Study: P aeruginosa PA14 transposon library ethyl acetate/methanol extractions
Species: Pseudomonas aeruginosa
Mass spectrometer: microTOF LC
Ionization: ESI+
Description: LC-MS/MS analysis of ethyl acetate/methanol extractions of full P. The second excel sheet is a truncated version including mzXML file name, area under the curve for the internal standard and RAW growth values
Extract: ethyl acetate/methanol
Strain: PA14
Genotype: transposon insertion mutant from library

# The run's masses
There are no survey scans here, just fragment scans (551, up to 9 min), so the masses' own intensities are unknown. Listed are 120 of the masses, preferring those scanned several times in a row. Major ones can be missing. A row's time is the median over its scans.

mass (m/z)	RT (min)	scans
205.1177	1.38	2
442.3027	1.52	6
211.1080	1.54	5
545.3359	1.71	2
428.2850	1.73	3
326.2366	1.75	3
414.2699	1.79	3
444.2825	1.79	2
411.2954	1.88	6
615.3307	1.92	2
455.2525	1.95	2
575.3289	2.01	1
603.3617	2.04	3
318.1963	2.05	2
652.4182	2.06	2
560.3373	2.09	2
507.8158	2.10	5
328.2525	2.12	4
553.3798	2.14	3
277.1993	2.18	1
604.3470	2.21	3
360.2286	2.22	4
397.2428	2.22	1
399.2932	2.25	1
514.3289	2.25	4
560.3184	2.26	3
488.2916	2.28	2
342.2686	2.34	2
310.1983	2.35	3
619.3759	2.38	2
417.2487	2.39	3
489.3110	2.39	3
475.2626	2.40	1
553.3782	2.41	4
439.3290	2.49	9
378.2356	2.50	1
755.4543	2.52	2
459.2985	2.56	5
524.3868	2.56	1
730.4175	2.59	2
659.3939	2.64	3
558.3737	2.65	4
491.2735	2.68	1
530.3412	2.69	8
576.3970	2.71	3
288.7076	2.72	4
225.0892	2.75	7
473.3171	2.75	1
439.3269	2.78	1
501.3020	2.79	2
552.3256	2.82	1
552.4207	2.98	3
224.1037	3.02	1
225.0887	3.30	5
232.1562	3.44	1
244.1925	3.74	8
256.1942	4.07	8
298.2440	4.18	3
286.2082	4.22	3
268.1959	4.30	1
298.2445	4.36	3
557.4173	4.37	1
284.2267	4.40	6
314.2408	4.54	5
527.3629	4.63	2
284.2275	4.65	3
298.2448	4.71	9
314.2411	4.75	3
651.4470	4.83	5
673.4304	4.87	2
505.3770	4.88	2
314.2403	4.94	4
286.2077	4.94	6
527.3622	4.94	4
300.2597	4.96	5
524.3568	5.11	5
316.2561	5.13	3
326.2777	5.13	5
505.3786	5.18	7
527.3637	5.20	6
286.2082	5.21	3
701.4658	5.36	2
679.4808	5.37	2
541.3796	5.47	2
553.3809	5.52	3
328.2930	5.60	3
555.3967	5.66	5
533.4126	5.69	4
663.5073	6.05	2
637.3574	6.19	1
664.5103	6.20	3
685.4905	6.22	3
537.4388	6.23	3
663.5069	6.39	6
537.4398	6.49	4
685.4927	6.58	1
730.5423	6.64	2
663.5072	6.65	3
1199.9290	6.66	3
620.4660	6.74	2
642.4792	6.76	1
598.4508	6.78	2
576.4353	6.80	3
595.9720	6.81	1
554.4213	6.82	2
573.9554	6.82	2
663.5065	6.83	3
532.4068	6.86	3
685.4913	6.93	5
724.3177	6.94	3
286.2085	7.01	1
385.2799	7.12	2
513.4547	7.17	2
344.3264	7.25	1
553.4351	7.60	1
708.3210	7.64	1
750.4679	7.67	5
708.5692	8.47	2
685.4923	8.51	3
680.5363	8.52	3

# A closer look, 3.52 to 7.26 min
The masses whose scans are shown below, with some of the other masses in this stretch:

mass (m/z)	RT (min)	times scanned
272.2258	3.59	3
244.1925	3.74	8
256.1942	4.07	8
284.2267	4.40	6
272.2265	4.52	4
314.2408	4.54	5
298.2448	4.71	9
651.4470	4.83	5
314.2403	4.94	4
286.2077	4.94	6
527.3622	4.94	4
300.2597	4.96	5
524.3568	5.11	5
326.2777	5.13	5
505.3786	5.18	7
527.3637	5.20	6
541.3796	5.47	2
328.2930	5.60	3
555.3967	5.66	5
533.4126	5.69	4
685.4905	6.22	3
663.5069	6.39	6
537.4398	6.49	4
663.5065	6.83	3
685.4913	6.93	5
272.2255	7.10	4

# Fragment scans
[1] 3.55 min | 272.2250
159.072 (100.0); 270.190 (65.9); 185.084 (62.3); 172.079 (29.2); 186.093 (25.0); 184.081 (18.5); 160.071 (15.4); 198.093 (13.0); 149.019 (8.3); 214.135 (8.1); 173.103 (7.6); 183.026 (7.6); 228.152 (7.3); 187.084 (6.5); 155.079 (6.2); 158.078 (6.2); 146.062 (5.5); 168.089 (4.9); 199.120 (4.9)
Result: Best ion formula, uncertain: C15H30NO3+. This scan alone may not settle the call. Some main peaks are unassigned, so the spectrum may be mixed.

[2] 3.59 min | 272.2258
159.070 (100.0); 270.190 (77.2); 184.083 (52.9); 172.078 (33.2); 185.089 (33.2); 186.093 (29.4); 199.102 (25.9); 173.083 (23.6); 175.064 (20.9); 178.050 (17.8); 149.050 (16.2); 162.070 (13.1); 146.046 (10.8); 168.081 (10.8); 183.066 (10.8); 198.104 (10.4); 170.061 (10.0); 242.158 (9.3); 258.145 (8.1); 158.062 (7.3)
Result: Best ion formula, uncertain: C15H30NO3+. This scan alone may not settle the call. Some main peaks are unassigned, so the spectrum may be mixed.

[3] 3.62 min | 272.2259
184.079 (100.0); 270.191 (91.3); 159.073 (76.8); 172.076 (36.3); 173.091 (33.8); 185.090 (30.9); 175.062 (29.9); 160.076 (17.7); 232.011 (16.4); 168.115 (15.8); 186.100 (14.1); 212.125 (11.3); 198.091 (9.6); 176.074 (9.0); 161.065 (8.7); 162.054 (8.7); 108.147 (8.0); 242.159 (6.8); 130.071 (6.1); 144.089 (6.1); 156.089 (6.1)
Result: Best ion formula, uncertain: C15H30NO3+. This scan alone may not settle the call. Some main peaks are unassigned, so the spectrum may be mixed.

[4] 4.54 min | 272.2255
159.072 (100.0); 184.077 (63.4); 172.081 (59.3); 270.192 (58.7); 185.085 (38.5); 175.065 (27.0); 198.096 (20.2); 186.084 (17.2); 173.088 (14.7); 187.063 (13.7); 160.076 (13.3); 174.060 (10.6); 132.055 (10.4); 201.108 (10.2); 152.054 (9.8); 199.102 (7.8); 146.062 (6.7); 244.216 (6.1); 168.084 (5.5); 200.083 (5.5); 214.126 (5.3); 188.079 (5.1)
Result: Best ion formula, uncertain: C15H30NO3+. This scan alone may not settle the call.

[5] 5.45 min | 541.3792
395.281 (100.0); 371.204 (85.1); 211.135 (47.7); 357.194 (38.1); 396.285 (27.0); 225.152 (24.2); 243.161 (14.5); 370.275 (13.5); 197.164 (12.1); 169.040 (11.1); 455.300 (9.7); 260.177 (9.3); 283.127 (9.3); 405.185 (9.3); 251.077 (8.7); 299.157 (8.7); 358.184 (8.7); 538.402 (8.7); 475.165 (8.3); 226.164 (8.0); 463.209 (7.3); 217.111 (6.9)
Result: Best ion formula, uncertain: C30H53O8+. This ion alone may not settle the call. Estimated probability 0.61.
Assigned peaks: 211.135: C12H19O3+ | 243.161: C13H23O4+ | 251.077: C9H15O8+ | 357.194: C18H29O7+ | 371.204: C19H31O7+ | 395.281: C23H39O5+ | 455.300: C25H43O7+

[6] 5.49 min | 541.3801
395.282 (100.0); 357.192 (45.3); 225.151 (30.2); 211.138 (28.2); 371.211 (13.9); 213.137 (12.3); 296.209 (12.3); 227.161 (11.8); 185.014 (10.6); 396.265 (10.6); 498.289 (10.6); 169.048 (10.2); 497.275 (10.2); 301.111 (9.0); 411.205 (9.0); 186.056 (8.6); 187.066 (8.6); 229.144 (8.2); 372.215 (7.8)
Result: Best ion formula, uncertain: C30H53O8+. This ion alone may not settle the call. Estimated probability 0.67.
Assigned peaks: 169.048: C8H9O4+ | 225.151: C13H21O3+ | 229.144: C12H21O4+ | 357.192: C18H29O7+ | 371.211: C19H31O7+ | 395.282: C23H39O5+

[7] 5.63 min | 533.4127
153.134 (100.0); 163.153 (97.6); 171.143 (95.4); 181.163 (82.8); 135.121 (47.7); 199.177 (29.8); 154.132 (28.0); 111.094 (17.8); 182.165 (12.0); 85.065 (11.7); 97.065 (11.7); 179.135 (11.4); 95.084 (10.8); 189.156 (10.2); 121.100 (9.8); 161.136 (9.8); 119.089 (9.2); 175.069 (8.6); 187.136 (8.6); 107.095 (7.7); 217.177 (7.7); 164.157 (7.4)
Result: Best ion formula, uncertain: C33H55O5+. What was isolated is the M+2 isotope of that ion.

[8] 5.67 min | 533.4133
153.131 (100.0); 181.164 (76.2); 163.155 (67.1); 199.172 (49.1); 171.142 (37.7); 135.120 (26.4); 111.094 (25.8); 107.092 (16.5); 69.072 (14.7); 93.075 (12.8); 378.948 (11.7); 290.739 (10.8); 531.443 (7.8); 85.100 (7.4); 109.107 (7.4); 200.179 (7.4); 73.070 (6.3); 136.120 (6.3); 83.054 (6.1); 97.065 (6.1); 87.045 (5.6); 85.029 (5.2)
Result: Best ion formula, uncertain: C33H55O5+. What was isolated is the M+2 isotope of that ion.

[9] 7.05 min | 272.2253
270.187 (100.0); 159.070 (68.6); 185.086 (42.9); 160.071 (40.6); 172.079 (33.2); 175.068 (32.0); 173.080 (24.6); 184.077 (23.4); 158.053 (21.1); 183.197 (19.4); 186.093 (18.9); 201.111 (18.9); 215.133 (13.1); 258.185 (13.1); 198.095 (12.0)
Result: Best ion formula, uncertain: C15H30NO3+. This scan alone may not settle the call. Some main peaks are unassigned, so the spectrum may be mixed.

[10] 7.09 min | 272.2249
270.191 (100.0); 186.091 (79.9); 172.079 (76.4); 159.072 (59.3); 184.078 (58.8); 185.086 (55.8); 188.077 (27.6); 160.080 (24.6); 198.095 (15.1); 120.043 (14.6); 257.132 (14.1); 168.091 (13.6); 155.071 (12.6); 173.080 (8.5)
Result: Best ion formula, uncertain: C15H30NO3+. This scan alone may not settle the call. Some main peaks are unassigned, so the spectrum may be mixed.

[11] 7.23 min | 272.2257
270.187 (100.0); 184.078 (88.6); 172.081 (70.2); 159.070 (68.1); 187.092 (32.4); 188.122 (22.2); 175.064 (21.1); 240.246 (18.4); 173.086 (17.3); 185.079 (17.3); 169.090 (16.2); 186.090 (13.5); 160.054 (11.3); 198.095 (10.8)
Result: Best ion formula, uncertain: C15H30NO3+. This scan alone may not settle the call. Some main peaks are unassigned, so the spectrum may be mixed.

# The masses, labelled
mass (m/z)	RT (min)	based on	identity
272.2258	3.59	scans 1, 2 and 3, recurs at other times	tentatively C15H30NO3+ (the spectrum may be mixed) (perhaps background, or a peak's tail)
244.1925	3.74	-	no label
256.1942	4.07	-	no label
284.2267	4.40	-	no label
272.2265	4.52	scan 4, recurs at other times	tentatively C15H30NO3+ (perhaps background, or a peak's tail)
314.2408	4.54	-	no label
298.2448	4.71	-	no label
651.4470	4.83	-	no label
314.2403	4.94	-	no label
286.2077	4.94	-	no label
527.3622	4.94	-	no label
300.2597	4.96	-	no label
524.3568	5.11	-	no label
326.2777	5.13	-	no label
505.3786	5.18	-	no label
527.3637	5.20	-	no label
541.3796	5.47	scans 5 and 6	tentatively C30H53O8+
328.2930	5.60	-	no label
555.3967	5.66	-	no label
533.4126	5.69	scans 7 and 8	perhaps an isotope peak of C33H55O5+
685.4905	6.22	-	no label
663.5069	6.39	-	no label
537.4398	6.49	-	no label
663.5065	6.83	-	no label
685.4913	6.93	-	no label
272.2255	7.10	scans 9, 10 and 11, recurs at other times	tentatively C15H30NO3+ (the spectrum may be mixed) (perhaps background, or a peak's tail)